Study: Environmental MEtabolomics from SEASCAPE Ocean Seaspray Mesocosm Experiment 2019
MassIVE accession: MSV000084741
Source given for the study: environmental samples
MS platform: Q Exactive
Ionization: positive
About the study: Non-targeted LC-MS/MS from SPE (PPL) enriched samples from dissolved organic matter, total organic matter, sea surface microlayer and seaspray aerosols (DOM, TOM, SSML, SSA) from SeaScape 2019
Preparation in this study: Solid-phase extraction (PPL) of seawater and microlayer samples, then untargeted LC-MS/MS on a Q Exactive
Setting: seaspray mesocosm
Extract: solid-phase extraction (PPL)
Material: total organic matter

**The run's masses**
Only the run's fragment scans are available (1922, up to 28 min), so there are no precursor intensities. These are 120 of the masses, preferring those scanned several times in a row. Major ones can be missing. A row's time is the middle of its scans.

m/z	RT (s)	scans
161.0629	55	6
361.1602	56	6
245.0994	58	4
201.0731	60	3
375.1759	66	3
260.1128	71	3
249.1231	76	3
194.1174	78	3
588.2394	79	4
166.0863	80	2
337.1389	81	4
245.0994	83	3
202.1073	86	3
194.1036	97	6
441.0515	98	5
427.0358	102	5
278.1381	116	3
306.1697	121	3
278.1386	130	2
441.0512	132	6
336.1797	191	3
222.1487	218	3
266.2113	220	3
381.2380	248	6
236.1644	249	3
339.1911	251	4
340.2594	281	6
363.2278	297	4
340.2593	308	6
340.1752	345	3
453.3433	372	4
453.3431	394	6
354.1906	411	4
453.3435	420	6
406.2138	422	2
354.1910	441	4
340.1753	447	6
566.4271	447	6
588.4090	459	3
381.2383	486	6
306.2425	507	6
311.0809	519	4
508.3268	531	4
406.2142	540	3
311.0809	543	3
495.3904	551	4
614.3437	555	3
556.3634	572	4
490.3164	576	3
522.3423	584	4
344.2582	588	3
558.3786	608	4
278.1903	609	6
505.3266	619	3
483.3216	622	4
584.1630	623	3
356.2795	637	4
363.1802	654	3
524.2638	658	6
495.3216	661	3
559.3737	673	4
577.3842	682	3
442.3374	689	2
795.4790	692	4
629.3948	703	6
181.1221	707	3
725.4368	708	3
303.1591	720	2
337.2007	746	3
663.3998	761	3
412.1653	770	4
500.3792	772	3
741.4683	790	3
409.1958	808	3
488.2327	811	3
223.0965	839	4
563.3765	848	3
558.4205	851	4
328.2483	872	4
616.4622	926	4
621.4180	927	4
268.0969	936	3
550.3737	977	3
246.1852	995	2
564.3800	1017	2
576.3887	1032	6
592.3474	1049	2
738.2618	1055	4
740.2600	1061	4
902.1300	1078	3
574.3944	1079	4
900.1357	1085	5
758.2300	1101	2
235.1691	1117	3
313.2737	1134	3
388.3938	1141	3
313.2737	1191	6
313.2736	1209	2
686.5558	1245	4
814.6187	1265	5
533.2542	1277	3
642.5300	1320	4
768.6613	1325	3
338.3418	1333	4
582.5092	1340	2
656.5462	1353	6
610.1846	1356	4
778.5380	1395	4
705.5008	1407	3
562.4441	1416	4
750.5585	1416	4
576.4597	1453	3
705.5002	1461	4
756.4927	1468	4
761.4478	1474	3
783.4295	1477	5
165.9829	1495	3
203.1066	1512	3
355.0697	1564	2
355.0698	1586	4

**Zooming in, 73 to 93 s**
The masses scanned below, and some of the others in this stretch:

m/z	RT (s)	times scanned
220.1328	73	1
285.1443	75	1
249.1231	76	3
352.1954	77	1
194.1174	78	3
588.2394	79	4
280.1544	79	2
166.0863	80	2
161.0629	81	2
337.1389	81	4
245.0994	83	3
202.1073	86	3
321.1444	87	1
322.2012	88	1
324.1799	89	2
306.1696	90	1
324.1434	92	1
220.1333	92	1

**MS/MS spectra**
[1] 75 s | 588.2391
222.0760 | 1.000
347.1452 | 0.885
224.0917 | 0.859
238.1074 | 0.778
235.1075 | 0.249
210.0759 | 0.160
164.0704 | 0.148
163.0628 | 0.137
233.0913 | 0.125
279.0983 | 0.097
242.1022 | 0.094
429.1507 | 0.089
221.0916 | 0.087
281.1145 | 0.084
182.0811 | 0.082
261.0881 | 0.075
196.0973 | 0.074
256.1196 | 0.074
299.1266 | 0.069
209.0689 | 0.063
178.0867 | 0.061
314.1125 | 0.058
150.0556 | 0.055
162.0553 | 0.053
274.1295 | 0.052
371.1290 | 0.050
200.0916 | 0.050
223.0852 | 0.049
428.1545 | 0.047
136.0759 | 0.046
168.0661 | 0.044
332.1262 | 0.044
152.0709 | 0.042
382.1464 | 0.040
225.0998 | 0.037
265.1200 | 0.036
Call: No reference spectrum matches. Candidate ion formulas, none certain: C21H44NNaO14P+ 0.11.

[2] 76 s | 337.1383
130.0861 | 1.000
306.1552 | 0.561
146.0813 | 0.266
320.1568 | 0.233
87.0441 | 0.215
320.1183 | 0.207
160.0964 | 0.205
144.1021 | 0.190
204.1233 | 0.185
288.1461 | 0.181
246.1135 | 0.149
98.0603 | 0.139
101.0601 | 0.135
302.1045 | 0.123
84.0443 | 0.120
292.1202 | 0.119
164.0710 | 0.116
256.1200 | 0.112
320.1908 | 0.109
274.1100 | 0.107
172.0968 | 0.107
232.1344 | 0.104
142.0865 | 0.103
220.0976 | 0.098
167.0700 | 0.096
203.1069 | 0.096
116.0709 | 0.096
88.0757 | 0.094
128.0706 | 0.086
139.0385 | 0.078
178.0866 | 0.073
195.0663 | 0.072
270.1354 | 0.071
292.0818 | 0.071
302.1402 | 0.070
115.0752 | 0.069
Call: Best ion formula, uncertain: C16H21N2O6+. Estimated probability 0.61.
Peaks:
m/z 84.0443 C4H6NO+
m/z 87.0441 C4H7O2+
m/z 88.0757 C4H10NO+
m/z 98.0603 C5H8NO+
m/z 101.0601 C5H9O2+
m/z 115.0752 C6H11O2+
m/z 116.0709 C5H10NO2+
m/z 128.0706 C6H10NO2+
m/z 130.0861 C6H12NO2+
m/z 139.0385 C7H7O3+
m/z 142.0865 C7H12NO2+
m/z 144.1021 C7H14NO2+
m/z 146.0813 C6H12NO3+
m/z 160.0964 C7H14NO3+
m/z 164.0710 C9H10NO2+
m/z 167.0700 C9H11O3+
m/z 172.0968 C8H14NO3+
m/z 178.0866 C10H12NO2+
m/z 203.1069 C13H15O2+
m/z 220.0976 C12H14NO3+
m/z 256.1200 C15H16N2O2+•
m/z 292.0818 C14H14NO6+

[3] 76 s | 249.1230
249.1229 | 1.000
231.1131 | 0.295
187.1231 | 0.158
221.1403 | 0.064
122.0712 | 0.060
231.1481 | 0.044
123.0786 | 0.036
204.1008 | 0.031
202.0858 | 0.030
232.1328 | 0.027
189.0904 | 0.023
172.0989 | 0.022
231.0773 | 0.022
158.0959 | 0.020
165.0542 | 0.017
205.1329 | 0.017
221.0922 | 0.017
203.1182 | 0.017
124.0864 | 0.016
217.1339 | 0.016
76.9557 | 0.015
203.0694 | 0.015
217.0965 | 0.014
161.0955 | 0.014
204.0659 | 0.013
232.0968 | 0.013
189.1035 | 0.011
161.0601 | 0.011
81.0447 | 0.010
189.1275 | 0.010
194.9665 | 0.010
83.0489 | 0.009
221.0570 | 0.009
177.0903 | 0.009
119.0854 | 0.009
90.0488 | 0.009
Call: C13H17N2O3+; most likely C13H16N2O3 as [M+H]+. No structure assigned. Estimated probability 0.82.
Peaks:
m/z 158.0959 C11H12N+
m/z 161.0955 C11H13O+
m/z 165.0542 C9H9O3+
m/z 187.1231 C12H15N2+
m/z 189.0904 C12H13O2+
m/z 202.0858 C12H12NO2+
m/z 203.0694 C12H11O3+
m/z 203.1182 C12H15N2O+
m/z 204.0659 C11H10NO3+
m/z 204.1008 C12H14NO2+
m/z 205.1329 C12H17N2O+
m/z 217.0965 C12H13N2O2+
m/z 221.0922 C11H13N2O3+
m/z 231.1131 C13H15N2O2+
m/z 232.0968 C13H14NO3+
m/z 249.1229 precursor

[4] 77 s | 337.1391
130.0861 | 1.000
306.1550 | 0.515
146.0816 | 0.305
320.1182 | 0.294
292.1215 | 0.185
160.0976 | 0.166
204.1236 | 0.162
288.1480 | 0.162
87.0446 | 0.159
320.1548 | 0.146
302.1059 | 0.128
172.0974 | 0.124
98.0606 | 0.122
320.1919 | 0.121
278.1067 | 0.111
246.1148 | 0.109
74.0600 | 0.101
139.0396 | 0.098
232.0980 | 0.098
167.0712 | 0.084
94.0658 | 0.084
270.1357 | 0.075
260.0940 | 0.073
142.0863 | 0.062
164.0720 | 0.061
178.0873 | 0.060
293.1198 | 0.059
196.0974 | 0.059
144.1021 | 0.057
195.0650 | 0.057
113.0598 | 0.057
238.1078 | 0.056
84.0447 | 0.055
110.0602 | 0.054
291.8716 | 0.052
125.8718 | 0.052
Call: Best ion formula, uncertain: C16H21N2O6+. Estimated probability 0.61.
Peaks:
m/z 74.0600 C3H8NO+
m/z 84.0447 C4H6NO+
m/z 87.0446 C4H7O2+
m/z 94.0658 C6H8N+
m/z 98.0606 C5H8NO+
m/z 110.0602 C6H8NO+
m/z 113.0598 C6H9O2+
m/z 130.0861 C6H12NO2+
m/z 139.0396 C7H7O3+
m/z 142.0863 C7H12NO2+
m/z 144.1021 C7H14NO2+
m/z 146.0816 C6H12NO3+
m/z 160.0976 C7H14NO3+
m/z 167.0712 C9H11O3+
m/z 172.0974 C8H14NO3+
m/z 195.0650 C10H11O4+
m/z 196.0974 C10H14NO3+
m/z 238.1078 C12H16NO4+

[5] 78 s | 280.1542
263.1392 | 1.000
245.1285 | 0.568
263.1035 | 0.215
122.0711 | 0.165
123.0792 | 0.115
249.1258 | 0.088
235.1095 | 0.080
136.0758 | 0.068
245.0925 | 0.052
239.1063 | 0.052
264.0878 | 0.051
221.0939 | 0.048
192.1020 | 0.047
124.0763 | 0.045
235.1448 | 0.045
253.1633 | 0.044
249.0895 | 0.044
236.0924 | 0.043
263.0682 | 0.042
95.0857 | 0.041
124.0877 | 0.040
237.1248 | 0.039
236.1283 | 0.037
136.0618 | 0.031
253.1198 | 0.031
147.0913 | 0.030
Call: Best ion formula, uncertain: C15H22NO4+. This scan alone may not settle the call. Some main peaks are unassigned, so the spectrum may be mixed.

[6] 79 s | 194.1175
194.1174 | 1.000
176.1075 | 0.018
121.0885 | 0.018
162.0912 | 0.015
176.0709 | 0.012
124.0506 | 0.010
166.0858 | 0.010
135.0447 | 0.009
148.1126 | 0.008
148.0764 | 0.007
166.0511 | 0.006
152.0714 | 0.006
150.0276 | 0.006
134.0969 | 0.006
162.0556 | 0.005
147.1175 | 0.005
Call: C11H16NO2+; most likely C11H15NO2 as [M+H]+. No structure assigned. Estimated probability 0.86.
Peaks:
m/z 121.0885 C8H11N+•
m/z 134.0969 C9H12N+
m/z 135.0447 C8H7O2+
m/z 148.0764 C9H10NO+
m/z 148.1126 C10H14N+
m/z 152.0714 C8H10NO2+
m/z 162.0912 C10H12NO+
m/z 166.0858 C9H12NO2+
m/z 176.1075 C11H14NO+
m/z 194.1174 precursor

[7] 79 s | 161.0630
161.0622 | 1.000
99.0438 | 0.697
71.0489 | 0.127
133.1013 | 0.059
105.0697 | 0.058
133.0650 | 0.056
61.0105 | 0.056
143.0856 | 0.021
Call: Best ion formula, uncertain: C7H13O2S+. Estimated probability 0.84.
Chance of each structure for C7H13O2S [M]+:
10% [(E)-4-methoxy-4-oxobut-2-enyl]-dimethylsulfanium, COC(=O)C=CC[S+](C)C
5% C=C(C[S+](C)C)C(=O)OC (in silico)
4% CC(=O)C(=O)CC[S+](C)C (in silico)
81% other
Peaks:
m/z 61.0105 C2H5S+
m/z 71.0489 C4H7O+
m/z 99.0438 C5H7O2+
m/z 161.0622 precursor

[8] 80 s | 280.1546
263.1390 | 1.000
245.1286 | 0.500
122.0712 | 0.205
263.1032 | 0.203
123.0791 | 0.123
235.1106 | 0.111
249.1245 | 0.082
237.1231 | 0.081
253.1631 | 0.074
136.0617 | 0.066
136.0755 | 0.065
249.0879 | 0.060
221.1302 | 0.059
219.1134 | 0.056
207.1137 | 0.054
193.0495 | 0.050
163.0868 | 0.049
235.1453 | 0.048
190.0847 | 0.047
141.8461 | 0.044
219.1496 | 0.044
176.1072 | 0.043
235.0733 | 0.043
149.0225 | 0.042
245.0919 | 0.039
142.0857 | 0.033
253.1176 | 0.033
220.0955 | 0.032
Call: Best ion formula, uncertain: C15H22NO4+. This scan alone may not settle the call. Some main peaks are unassigned, so the spectrum may be mixed.

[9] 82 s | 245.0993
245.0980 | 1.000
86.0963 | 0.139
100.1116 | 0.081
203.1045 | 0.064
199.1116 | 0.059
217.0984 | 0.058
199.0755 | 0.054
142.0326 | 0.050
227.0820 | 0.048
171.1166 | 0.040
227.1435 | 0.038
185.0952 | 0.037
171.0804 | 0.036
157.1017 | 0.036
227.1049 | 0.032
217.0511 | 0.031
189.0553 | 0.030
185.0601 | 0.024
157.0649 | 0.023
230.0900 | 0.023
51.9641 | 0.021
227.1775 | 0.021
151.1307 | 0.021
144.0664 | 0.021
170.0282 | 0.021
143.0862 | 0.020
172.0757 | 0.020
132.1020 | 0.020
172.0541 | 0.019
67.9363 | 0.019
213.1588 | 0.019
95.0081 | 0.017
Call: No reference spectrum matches. No confident formula. By mass alone: 171.1166 C13H15+, 157.1017 C12H13+, 86.0963 C5H12N+.

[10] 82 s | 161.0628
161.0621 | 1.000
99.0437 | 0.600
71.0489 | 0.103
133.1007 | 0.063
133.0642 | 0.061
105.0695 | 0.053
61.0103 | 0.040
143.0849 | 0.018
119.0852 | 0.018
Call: Best ion formula, uncertain: C7H13O2S+. This spectrum alone may not be enough to confirm it. Estimated probability 0.70.
Peaks:
m/z 61.0103 C2H5S+
m/z 71.0489 C4H7O+
m/z 99.0437 C5H7O2+
m/z 161.0621 precursor

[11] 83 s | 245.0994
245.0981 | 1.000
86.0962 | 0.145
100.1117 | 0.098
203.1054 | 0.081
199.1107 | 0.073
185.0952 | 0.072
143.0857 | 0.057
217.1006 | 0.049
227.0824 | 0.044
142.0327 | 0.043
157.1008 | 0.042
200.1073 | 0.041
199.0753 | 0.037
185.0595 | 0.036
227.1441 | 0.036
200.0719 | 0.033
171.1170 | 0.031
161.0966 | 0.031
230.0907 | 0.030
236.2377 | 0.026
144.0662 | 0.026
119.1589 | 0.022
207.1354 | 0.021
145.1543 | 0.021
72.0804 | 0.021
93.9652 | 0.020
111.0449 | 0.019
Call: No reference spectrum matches. No confident formula. By mass alone: 171.1170 C13H15+, 157.1008 C12H13+, 143.0857 C11H11+, 86.0962 C5H12N+, 72.0804 C4H10N+.

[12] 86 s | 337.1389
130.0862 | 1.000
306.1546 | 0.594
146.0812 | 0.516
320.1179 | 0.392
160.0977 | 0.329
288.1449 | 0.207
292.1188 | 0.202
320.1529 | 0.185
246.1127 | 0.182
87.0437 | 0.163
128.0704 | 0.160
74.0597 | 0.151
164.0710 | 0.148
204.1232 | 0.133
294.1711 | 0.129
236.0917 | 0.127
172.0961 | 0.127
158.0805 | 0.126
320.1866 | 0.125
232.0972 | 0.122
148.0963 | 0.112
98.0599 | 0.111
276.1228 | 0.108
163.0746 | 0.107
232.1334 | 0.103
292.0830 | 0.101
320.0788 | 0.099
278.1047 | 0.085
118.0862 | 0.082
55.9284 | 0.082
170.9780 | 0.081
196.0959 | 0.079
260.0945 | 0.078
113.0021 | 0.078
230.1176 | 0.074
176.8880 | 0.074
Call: Best ion formula, uncertain: C16H21N2O6+. Estimated probability 0.59.
Peaks:
m/z 74.0597 C3H8NO+
m/z 87.0437 C4H7O2+
m/z 98.0599 C5H8NO+
m/z 118.0862 C5H12NO2+
m/z 128.0704 C6H10NO2+
m/z 130.0862 C6H12NO2+
m/z 146.0812 C6H12NO3+
m/z 148.0963 C6H14NO3+
m/z 158.0805 C7H12NO3+
m/z 160.0977 C7H14NO3+
m/z 163.0746 C10H11O2+
m/z 164.0710 C9H10NO2+
m/z 172.0961 C8H14NO3+
m/z 196.0959 C10H14NO3+
m/z 230.1176 C14H16NO2+
m/z 232.0972 C13H14NO3+
m/z 232.1334 C14H18NO2+
m/z 236.0917 C12H14NO4+
m/z 246.1127 C14H16NO3+
m/z 276.1228 C15H18NO4+
m/z 292.1188 C15H18NO5+

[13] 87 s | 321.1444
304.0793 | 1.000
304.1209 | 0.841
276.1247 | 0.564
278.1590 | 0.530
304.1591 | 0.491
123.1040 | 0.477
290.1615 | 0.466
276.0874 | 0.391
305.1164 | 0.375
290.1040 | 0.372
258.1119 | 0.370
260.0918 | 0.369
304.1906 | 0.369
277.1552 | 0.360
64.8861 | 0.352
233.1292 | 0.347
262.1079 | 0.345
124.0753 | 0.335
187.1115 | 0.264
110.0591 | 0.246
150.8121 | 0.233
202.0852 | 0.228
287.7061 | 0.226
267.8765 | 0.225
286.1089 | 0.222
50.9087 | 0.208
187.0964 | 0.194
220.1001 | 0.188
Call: Best ion formula, uncertain: C16H21N2O5+. This spectrum alone may not be enough to confirm it.

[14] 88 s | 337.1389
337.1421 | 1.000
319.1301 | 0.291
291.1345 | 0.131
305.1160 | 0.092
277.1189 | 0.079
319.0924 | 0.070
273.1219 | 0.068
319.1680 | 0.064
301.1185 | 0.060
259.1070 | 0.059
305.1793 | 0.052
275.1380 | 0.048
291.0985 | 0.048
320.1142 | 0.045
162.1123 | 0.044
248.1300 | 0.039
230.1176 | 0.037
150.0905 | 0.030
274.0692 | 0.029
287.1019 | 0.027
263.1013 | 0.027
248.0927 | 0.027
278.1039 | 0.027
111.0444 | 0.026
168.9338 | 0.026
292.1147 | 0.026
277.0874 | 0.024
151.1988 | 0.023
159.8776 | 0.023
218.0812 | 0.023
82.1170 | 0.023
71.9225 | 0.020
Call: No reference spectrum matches. No confident formula. Neutral losses: 2 H2O to 301.1185, CH2O2 to 291.1345, C2H4O2 to 277.1189, CH2O2 + H2O to 273.1219. By mass alone: 162.1123 C7H16NO3+, 111.0444 C6H7O2+.

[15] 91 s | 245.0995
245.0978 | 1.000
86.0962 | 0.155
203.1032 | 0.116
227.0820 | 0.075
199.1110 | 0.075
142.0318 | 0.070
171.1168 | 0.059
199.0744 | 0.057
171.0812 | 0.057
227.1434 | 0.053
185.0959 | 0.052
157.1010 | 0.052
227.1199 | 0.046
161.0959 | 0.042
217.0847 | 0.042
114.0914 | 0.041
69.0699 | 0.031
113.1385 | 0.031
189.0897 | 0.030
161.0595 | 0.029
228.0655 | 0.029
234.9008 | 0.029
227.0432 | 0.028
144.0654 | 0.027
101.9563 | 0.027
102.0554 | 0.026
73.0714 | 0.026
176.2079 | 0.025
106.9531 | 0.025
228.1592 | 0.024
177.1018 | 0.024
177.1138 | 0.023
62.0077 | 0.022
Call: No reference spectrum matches. No confident formula. By mass alone: 171.1168 C13H15+, 157.1010 C12H13+, 114.0914 C6H12NO+, 102.0554 C4H8NO2+, 86.0962 C5H12N+, 69.0699 C5H9+.

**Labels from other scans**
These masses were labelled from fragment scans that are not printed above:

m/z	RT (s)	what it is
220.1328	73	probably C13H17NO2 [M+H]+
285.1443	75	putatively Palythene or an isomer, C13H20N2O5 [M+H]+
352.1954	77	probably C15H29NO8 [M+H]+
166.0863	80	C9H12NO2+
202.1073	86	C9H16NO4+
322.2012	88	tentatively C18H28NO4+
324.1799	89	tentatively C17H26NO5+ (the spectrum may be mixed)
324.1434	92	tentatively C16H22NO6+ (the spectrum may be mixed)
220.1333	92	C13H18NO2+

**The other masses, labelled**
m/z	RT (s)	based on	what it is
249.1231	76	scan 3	probably C13H16N2O3 [M+H]+
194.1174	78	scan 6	probably C11H15NO2 [M+H]+
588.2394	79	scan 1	unlabelled
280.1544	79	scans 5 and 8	tentatively C15H22NO4+ (the spectrum may be mixed)
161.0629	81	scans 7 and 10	tentatively C7H13O2S+
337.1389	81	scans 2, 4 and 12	tentatively C16H21N2O6+
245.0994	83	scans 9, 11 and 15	unlabelled
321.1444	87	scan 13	tentatively C16H21N2O5+
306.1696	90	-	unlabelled